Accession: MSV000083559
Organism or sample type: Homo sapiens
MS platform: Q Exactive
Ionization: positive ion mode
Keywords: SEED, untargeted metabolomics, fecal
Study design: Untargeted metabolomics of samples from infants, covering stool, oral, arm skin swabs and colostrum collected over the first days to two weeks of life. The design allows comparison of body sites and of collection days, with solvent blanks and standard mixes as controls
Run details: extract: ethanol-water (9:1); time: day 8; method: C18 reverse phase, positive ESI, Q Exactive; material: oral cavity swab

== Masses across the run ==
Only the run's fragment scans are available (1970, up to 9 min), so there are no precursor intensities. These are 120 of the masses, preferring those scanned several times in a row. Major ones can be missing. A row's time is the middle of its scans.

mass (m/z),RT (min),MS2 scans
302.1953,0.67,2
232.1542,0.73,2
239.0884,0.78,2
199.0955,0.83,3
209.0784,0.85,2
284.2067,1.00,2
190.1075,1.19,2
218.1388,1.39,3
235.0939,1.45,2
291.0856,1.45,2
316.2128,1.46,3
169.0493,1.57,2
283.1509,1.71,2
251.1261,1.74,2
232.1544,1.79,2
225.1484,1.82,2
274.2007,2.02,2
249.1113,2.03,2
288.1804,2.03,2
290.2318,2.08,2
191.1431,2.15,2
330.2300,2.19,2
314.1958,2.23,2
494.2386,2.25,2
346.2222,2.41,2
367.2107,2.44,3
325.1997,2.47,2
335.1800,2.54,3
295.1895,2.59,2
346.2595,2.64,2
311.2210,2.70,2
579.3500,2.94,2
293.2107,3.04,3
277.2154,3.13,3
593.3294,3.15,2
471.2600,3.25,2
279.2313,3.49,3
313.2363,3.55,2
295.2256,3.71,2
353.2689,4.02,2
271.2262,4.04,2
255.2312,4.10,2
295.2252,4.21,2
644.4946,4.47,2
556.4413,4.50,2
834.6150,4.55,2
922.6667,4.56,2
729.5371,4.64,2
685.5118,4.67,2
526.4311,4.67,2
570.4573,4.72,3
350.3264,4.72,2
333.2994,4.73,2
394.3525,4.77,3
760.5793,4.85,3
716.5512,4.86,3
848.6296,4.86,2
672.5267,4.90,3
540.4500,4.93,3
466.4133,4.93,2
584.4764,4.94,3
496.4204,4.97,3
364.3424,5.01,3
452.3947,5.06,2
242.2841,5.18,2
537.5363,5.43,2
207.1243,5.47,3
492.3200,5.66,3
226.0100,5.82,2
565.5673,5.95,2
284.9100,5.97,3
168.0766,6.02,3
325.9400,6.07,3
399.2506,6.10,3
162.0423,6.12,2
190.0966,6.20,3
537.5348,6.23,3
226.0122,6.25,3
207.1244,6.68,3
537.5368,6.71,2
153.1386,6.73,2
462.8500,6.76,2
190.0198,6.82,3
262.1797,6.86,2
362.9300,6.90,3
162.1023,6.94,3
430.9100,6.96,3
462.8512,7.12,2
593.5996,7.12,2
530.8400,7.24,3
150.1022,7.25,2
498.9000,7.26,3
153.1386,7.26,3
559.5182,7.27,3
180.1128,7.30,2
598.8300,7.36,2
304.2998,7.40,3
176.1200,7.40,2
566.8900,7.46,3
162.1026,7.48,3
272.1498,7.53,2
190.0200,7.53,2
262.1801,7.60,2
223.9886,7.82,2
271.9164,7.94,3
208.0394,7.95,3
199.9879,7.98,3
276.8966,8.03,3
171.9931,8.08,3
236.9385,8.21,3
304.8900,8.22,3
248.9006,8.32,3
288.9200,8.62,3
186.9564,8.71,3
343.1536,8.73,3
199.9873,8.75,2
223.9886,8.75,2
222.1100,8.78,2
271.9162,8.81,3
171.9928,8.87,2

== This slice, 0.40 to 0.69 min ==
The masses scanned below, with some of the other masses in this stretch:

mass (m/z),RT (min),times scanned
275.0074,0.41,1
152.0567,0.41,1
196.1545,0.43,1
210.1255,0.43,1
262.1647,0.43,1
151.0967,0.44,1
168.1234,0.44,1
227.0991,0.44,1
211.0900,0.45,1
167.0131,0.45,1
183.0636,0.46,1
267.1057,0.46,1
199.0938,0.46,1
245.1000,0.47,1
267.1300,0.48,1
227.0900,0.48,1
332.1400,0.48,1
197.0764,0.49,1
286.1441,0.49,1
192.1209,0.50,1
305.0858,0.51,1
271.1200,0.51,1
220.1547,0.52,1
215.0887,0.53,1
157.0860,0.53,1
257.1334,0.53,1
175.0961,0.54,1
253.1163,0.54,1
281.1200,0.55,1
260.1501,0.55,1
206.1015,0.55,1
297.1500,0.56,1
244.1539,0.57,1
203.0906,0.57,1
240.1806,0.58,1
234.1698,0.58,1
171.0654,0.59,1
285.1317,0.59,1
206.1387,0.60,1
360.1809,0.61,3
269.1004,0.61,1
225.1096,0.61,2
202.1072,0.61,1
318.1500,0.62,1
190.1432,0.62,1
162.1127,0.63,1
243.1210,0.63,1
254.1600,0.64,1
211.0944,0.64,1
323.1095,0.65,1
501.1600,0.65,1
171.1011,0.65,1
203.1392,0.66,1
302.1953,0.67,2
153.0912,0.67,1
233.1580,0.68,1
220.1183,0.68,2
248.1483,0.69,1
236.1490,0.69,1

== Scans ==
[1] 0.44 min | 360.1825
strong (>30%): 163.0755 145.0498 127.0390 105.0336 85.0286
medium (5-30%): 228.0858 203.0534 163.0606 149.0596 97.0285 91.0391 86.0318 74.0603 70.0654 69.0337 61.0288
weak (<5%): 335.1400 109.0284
Ion formula probably C20H26NO5+. A better scan would help confirm this. Confidence 0.77.
Peaks:
  61.0288 C2H5O2+
  69.0337 C4H5O+
  85.0286 C4H5O2+
  91.0391 C3H7O3+
  97.0285 C5H5O2+
  105.0336 C7H5O+
  109.0284 C6H5O2+
  127.0390 C6H7O3+
  145.0498 C6H9O4+
  149.0596 C9H9O2+
  163.0606 C6H11O5+ loss of C14H15N
  163.0755 C10H11O2+ loss of C10H15NO3
  228.0858 C10H14NO5+ loss of C10H12
Possible structures for C20H22O5 [M+NH4]+ (probability):
  Di(propylene glycol) dibenzoate, CC(COCC(C)OC(=O)c1ccccc1)OC(=O)c1ccccc1 (23%)
  2-(2-benzoyloxypropoxy)propyl benzoate, CC(COC(=O)c1ccccc1)OCC(C)OC(=O)c1ccccc1 (12%)
  2-(1-benzoyloxypropan-2-yloxy)propyl benzoate, CC(COC(=O)c1ccccc1)OC(C)COC(=O)c1ccccc1 (7%)
  3-(3-benzoyloxypropoxy)propyl benzoate, O=C(OCCCOCCCOC(=O)c1ccccc1)c1ccccc1 (4%)
  other (54%)

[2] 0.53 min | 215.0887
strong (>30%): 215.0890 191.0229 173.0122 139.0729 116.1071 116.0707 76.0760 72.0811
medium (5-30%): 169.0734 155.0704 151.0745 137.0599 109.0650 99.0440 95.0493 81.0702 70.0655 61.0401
Fragments with one fitting formula: 76.0760 C3H10NO+, 72.0811 C4H10N+, 70.0655 C4H8N+. Often a marker: 70.0655 (proline immonium); isomers are possible.

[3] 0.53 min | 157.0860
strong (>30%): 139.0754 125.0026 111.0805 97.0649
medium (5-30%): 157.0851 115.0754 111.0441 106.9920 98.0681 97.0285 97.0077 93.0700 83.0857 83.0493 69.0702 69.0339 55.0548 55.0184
C8H13O3+; most likely C8H12O3 as [M+H]+. No structure assigned. Confidence 0.87.
Peaks:
  55.0184 C3H3O+ loss of C5H10O2
  55.0548 C4H7+ loss of C4H6O3
  69.0339 C4H5O+ loss of C4H8O2
  69.0702 C5H9+ loss of C3H4O3
  83.0493 C5H7O+ loss of C3H6O2
  83.0857 C6H11+ loss of C2H2O3
  93.0700 C7H9+ loss of CH2O2 + H2O
  97.0285 C5H5O2+ loss of C3H8O
  97.0649 C6H9O+ loss of C2H4O2
  111.0441 C6H7O2+ loss of C2H6O
  111.0805 C7H11O+ loss of CH2O2
  115.0754 C6H11O2+ loss of C2H2O
  139.0754 C8H11O2+ loss of H2O
  157.0851 C8H13O3+ precursor
Possible structures for C8H12O3 [M+H]+ (probability):
  6-(2-oxopropyl)oxan-2-one, CC(=O)CC1CCCC(=O)O1 (14%)
  5-butanoyloxolan-2-one, CCCC(=O)C1CCC(=O)O1 (8%)
  3-(3-oxobutyl)oxolan-2-one, CC(=O)CCC1CCOC1=O (4%)
  other (74%)

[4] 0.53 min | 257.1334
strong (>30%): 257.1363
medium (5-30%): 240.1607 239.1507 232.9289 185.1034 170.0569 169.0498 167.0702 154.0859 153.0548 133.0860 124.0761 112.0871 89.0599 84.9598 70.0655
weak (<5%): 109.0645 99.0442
Fragments with one fitting formula: 124.0761 C7H10NO+, 89.0599 C4H9O2+, 70.0655 C4H8N+. Often a marker: 89.0599 (polyethylene glycol unit), 70.0655 (proline immonium); isomers are possible.

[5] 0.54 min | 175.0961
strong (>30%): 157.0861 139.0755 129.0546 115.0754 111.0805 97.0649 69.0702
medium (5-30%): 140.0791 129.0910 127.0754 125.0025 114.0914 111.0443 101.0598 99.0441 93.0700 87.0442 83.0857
Composition C8H15O4+; not identified further. Confidence 1.00.
Peaks:
  69.0702 C5H9+ loss of C3H6O4
  83.0857 C6H11+ loss of C2H4O4
  87.0442 C4H7O2+ loss of C4H8O2
  93.0700 C7H9+
  97.0649 C6H9O+ loss of C2H6O3
  99.0441 C5H7O2+ loss of C3H8O2
  101.0598 C5H9O2+ loss of C3H6O2
  111.0443 C6H7O2+
  111.0805 C7H11O+ loss of CH2O2 + H2O
  115.0754 C6H11O2+ loss of C2H4O2
  127.0754 C7H11O2+ loss of CH4O2
  129.0546 C6H9O3+ loss of C2H6O
  129.0910 C7H13O2+ loss of CH2O2
  139.0755 C8H11O2+ loss of 2 H2O
  157.0861 C8H13O3+ loss of H2O

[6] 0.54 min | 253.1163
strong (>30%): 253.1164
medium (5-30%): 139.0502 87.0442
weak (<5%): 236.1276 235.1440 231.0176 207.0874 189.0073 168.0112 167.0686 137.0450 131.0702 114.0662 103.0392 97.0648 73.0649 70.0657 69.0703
Ion formula probably C12H17N2O4+. A better scan would help confirm this. Confidence 0.67.
Peaks:
  69.0703 C5H9+ loss of C7H8N2O4
  70.0657 C4H8N+ loss of C8H9NO4
  73.0649 C4H9O+ loss of C8H8N2O3
  87.0442 C4H7O2+ loss of C8H10N2O2
  97.0648 C6H9O+ loss of C6H8N2O3
  103.0392 C4H7O3+ loss of C8H10N2O
  131.0702 C6H11O3+ loss of C6H6N2O
  139.0502 C6H7N2O2+ loss of C6H10O2
  253.1164 C12H17N2O4+ precursor

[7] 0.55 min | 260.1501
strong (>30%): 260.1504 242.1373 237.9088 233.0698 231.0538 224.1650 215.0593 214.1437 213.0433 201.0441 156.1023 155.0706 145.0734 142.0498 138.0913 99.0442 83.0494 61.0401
C12H22NO5+; most likely C12H21NO5 as [M+H]+. No structure assigned. Confidence 0.79.
Peaks:
  83.0494 C5H7O+ loss of C7H15NO4
  99.0442 C5H7O2+ loss of C7H15NO3
  138.0913 C8H12NO+ loss of C4H10O4
  142.0498 C6H8NO3+ loss of C6H14O2
  155.0706 C8H11O3+ loss of C4H11NO2
  156.1023 C8H14NO2+ loss of C4H8O3
  214.1437 C11H20NO3+ loss of CH2O2
  242.1373 C12H20NO4+ loss of H2O
  260.1504 C12H22NO5+ precursor

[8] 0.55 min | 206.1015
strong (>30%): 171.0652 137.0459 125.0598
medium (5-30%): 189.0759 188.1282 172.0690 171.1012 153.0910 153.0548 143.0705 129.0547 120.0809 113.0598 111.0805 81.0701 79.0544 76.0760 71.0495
C8H16NO5+; most likely C8H12O5 as [M+NH4]+. No structure assigned. Confidence 0.94.
Peaks:
  71.0495 C4H7O+ loss of C4H9NO4
  79.0544 C6H7+
  81.0701 C6H9+ loss of C2H7NO5
  111.0805 C7H11O+ loss of CH5NO4
  113.0598 C6H9O2+ loss of C2H7NO3
  125.0598 C7H9O2+
  129.0547 C6H9O3+ loss of C2H7NO2
  143.0705 C7H11O3+ loss of CH5NO2
  153.0548 C8H9O3+ loss of 2 H2O + NH3
  171.0652 C8H11O4+ loss of H2O + NH3
  189.0759 C8H13O5+ loss of NH3

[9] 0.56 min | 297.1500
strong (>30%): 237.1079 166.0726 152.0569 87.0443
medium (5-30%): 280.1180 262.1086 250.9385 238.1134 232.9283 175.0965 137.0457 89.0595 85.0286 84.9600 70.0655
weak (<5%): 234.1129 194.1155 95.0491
Fragments with one fitting formula: 89.0595 C4H9O2+, 87.0443 C4H7O2+, 85.0286 C4H5O2+, 70.0655 C4H8N+.

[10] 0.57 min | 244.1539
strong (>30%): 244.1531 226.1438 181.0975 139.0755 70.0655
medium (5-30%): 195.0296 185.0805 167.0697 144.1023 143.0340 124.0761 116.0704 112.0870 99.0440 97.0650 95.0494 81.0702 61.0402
Ion formula probably C12H22NO4+. Confidence 0.79.
Peaks:
  70.0655 C4H8N+ loss of C8H14O4
  81.0702 C6H9+ loss of C6H13NO4
  95.0494 C6H7O+ loss of C6H15NO3
  97.0650 C6H9O+ loss of C6H13NO3
  99.0440 C5H7O2+ loss of C7H15NO2
  116.0704 C5H10NO2+ loss of C7H12O2
  124.0761 C7H10NO+ loss of C5H12O3
  139.0755 C8H11O2+ loss of C4H11NO2
  143.0340 C6H7O4+ loss of C6H15N
  144.1023 C7H14NO2+ loss of C5H8O2
  167.0697 C9H11O3+
  185.0805 C9H13O4+ loss of C3H9N
  226.1438 C12H20NO3+ loss of H2O
  244.1531 C12H22NO4+ precursor

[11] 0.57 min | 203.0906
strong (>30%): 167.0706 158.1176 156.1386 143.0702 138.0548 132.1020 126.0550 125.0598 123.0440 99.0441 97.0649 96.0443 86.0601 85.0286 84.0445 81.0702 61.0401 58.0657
Losses from the precursor: 2 H2O to 167.0706, C2H4O2 to 143.0702. Fragments with one fitting formula: 86.0601 C4H8NO+, 85.0286 C4H5O2+, 84.0445 C4H6NO+, 81.0702 C6H9+, 58.0657 C3H8N+. Often a marker: 84.0445 (glutamate or glutamine fragment); isomers are possible.

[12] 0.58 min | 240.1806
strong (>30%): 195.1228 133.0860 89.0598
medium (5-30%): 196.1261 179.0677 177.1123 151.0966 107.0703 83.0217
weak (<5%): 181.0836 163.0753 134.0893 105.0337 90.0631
Likely 3,6,9,12-Tetraoxatetradecan-1-ol, CCOCCOCCOCCOCCO (C10H22O5, [M+NH4]+). Confidence 0.73.
Peaks:
  89.0598 C4H9O2+
  107.0703 C4H11O3+ loss of C6H15NO2
  151.0966 C6H15O4+ loss of C4H11NO
  177.1123 C8H17O4+
  195.1228 C8H19O5+ loss of C2H7N
Possible structures for C10H22O5 [M+NH4]+ (probability):
  3,6,9,12-Tetraoxatetradecan-1-ol, CCOCCOCCOCCOCCO (73%)
  other (27%)

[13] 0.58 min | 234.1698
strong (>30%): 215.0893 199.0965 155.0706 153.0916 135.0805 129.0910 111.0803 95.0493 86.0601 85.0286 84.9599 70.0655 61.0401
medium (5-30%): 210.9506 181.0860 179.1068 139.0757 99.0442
Ion formula probably C11H24NO4+.

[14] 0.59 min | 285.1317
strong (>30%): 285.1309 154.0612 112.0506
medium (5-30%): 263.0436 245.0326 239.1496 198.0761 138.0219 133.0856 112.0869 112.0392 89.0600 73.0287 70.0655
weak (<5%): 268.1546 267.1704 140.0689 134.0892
Fragments with one fitting formula: 112.0392 C5H6NO2+, 89.0600 C4H9O2+, 73.0287 C3H5O2+, 70.0655 C4H8N+. Often a marker: 89.0600 (polyethylene glycol unit), 70.0655 (proline immonium); isomers are possible.

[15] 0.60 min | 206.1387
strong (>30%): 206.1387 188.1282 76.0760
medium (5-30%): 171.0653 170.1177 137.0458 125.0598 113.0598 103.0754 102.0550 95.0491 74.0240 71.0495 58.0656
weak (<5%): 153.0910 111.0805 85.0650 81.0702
Level 3: C9H19NO4 | [M+H]+ | Dexpanthenol or isomer | CC(C)(CO)C(O)C(=O)NCCCO.
Peaks:
  58.0656 C3H8N+ loss of C6H12O4
  74.0240 C2H4NO2+ loss of C7H16O2
  76.0760 C3H10NO+ loss of C6H10O3
  85.0650 C5H9O+ loss of C4H11NO3
  95.0491 C6H7O+
  102.0550 C4H8NO2+ loss of C5H12O2
  103.0754 C5H11O2+ loss of C4H9NO2
  113.0598 C6H9O2+
  170.1177 C9H16NO2+ loss of 2 H2O
  188.1282 C9H18NO3+ loss of H2O
  206.1387 C9H20NO4+ precursor

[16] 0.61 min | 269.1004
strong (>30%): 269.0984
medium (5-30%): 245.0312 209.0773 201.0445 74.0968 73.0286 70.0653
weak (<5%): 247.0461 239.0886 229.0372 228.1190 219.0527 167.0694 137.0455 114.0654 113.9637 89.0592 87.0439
Fragments with one fitting formula: 114.0654 C4H8N3O+, 89.0592 C4H9O2+, 87.0439 C4H7O2+, 74.0968 C4H12N+, 73.0286 C3H5O2+, 70.0653 C4H8N+. Often a marker: 70.0653 (proline immonium); isomers are possible.

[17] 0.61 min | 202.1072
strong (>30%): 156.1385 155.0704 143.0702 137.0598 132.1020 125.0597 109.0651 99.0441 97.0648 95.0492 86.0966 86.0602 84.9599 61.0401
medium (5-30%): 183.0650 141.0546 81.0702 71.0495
[M+H]+ of C9H15NO4; best candidate, uncertain: 4-(4-oxopentanoylamino)butanoic acid, CC(=O)CCC(=O)NCCCC(=O)O. Confidence 0.70.
Peaks:
  71.0495 C4H7O+ loss of C5H9NO3
  81.0702 C6H9+ loss of C3H7NO4
  86.0602 C4H8NO+ loss of C5H8O3
  86.0966 C5H12N+ loss of C4H4O4
  95.0492 C6H7O+ loss of C3H9NO3
  97.0648 C6H9O+ loss of C3H7NO3
  99.0441 C5H7O2+ loss of C4H9NO2
  109.0651 C7H9O+ loss of C2H7NO3
  125.0597 C7H9O2+ loss of C2H7NO2
  132.1020 C6H14NO2+ loss of C3H2O2
  137.0598 C8H9O2+
  141.0546 C7H9O3+ loss of C2H7NO
  143.0702 C7H11O3+ loss of C2H5NO
  155.0704 C8H11O3+ loss of CH5NO
Possible structures for C9H15NO4 [M+H]+ (probability):
  4-(4-oxopentanoylamino)butanoic acid, CC(=O)CCC(=O)NCCCC(=O)O (70%)
  other (30%)

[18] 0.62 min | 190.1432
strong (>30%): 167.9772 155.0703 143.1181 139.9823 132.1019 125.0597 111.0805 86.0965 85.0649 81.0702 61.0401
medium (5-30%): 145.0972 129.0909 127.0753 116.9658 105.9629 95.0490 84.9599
Ion formula probably C9H20NO3+. Confidence 0.59.
Peaks:
  81.0702 C6H9+
  85.0649 C5H9O+ loss of C4H11NO2
  86.0965 C5H12N+ loss of C4H8O3
  95.0490 C6H7O+
  111.0805 C7H11O+
  127.0753 C7H11O2+
  129.0909 C7H13O2+ loss of C2H7NO
  132.1019 C6H14NO2+ loss of C3H6O

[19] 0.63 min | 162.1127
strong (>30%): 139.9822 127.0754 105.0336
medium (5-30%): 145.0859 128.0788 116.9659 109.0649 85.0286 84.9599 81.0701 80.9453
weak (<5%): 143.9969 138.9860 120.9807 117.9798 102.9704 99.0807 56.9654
C7H16NO3+; most likely C7H12O3 as [M+NH4]+. No structure assigned. Some main peaks are unassigned, so the spectrum may be mixed.

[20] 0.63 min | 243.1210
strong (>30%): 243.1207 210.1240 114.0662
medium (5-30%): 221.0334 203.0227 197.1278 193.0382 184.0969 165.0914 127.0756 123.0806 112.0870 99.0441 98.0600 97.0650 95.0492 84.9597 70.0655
Fragments with one fitting formula: 70.0655 C4H8N+. Often a marker: 70.0655 (proline immonium); isomers are possible.

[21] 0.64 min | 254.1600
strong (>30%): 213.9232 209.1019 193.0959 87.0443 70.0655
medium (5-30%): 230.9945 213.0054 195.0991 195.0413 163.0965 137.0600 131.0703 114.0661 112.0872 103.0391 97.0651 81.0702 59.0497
Ion formula probably C10H24NO6+. A better scan would help confirm this. Confidence 0.83.
Peaks:
  59.0497 C3H7O+ loss of C7H17NO5
  81.0702 C6H9+
  87.0443 C4H7O2+
  97.0651 C6H9O+
  103.0391 C4H7O3+
  131.0703 C6H11O3+
  137.0600 C8H9O2+
  163.0965 C7H15O4+ loss of C3H9NO2
  209.1019 C8H17O6+ loss of C2H7N

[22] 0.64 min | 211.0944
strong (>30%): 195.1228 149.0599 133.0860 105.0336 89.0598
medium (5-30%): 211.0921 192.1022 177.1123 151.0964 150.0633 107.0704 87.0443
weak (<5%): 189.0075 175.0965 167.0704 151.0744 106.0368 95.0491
C9H16NaO4+; most likely C9H16O4 as [M+Na]+. No structure assigned. Another ion of the same compound would help confirm this. Confidence 0.76.
Peaks:
  87.0443 C4H7O2+ loss of C5H9NaO2
  89.0598 C4H9O2+ loss of C5H7NaO2
  105.0336 C7H5O+
  107.0704 C4H11O3+ loss of C5H5NaO
  133.0860 C6H13O3+ loss of C3H3NaO
  151.0964 C6H15O4+ loss of C3HNa
  211.0921 C9H16NaO4+ precursor

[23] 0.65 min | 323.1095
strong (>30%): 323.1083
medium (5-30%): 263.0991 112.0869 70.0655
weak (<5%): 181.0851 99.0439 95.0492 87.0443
Fragments with one fitting formula: 87.0443 C4H7O2+, 70.0655 C4H8N+. Often a marker: 70.0655 (proline immonium); isomers are possible.

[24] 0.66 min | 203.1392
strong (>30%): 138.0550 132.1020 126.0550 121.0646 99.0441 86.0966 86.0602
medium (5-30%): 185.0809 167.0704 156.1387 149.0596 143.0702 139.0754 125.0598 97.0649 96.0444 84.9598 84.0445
C9H19N2O3+; most likely C9H18N2O3 as [M+H]+. No structure assigned. Confidence 0.87.
Peaks:
  84.0445 C4H6NO+ loss of C5H13NO2
  86.0602 C4H8NO+ loss of C5H11NO2
  86.0966 C5H12N+ loss of C4H7NO3
  96.0444 C5H6NO+
  97.0649 C6H9O+ loss of C3H10N2O2
  99.0441 C5H7O2+ loss of C4H12N2O
  121.0646 C8H9O+
  125.0598 C7H9O2+
  126.0550 C6H8NO2+
  132.1020 C6H14NO2+ loss of C3H5NO
  139.0754 C8H11O2+
  143.0702 C7H11O3+ loss of C2H8N2
Possible structures for C9H18N2O3 [M+H]+ (probability):
  Ala-Leu, CC(C)CC(NC(=O)C(C)N)C(=O)O (26%)
  Ala-Ile, CCC(C)C(NC(=O)C(C)N)C(=O)O (11%)
  H-Beta-Ala-Leu-OH, CC(C)CC(NC(=O)CCN)C(=O)O (10%)
  other (53%)

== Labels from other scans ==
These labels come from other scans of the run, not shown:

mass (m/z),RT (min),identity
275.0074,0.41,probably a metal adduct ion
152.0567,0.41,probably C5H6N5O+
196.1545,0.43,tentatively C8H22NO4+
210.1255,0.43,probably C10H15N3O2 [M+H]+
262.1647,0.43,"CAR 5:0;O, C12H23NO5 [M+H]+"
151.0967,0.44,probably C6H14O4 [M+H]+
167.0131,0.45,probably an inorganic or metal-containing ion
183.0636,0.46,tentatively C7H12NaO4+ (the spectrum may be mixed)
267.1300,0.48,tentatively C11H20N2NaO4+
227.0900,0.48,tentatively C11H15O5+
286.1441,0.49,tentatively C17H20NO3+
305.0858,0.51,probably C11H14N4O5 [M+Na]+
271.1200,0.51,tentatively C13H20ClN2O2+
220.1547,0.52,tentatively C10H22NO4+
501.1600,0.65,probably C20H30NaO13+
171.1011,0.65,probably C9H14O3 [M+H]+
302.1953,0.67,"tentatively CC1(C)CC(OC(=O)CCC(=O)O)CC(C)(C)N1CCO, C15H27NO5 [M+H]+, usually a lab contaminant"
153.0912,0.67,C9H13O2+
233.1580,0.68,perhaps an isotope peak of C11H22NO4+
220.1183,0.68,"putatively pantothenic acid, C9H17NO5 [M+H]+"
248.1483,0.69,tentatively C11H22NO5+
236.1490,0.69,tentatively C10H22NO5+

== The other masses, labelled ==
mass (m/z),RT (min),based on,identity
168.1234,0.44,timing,probably [M+NH4]+ of the molecule that gives 151.0967 (C6H14O4)
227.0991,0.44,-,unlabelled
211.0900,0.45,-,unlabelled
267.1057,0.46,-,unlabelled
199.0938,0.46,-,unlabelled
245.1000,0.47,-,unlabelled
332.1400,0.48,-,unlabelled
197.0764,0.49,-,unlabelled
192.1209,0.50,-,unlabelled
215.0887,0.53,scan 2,unlabelled
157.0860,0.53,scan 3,probably C8H12O3 [M+H]+
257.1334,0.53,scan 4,unlabelled
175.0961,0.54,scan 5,C8H15O4+
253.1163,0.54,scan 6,tentatively C12H17N2O4+
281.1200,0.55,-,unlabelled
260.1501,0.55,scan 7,probably C12H21NO5 [M+H]+
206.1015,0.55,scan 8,probably C8H12O5 [M+NH4]+
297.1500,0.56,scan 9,unlabelled
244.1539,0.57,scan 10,tentatively C12H22NO4+
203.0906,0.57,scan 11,unlabelled
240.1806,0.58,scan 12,"likely 3,6,9,12-Tetraoxatetradecan-1-ol, C10H22O5 [M+NH4]+, usually a lab contaminant"
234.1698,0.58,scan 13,tentatively C11H24NO4+
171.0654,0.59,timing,probably [M+H-H2O]+ of the molecule that gives 206.1015 (C8H12O5)
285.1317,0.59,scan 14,unlabelled
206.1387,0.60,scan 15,"tentatively Dexpanthenol or an isomer, C9H19NO4 [M+H]+"
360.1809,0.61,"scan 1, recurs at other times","tentatively C20H26NO5+ (perhaps background, or a peak's tail)"
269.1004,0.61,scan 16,unlabelled
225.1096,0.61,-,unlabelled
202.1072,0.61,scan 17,"tentatively 4-(4-oxopentanoylamino)butanoic acid, C9H15NO4 [M+H]+"
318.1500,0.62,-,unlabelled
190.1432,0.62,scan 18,tentatively C9H20NO3+
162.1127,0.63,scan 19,probably C7H12O3 [M+NH4]+ (the spectrum may be mixed)
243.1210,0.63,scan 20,unlabelled
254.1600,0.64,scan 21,tentatively C10H24NO6+
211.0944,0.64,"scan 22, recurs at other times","probably C9H16O4 [M+Na]+ (perhaps background, or a peak's tail)"
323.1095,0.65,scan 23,unlabelled
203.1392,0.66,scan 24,probably C9H18N2O3 [M+H]+

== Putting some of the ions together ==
- At 0.44 min, 2 masses probably come from one molecule, C6H14O4: 151.0967 [M+H]+ and 168.1234 [M+NH4]+.
- At 0.55 min, 2 masses probably come from one molecule, C8H12O5: 206.1015 [M+NH4]+ and 171.0654 [M+H-H2O]+.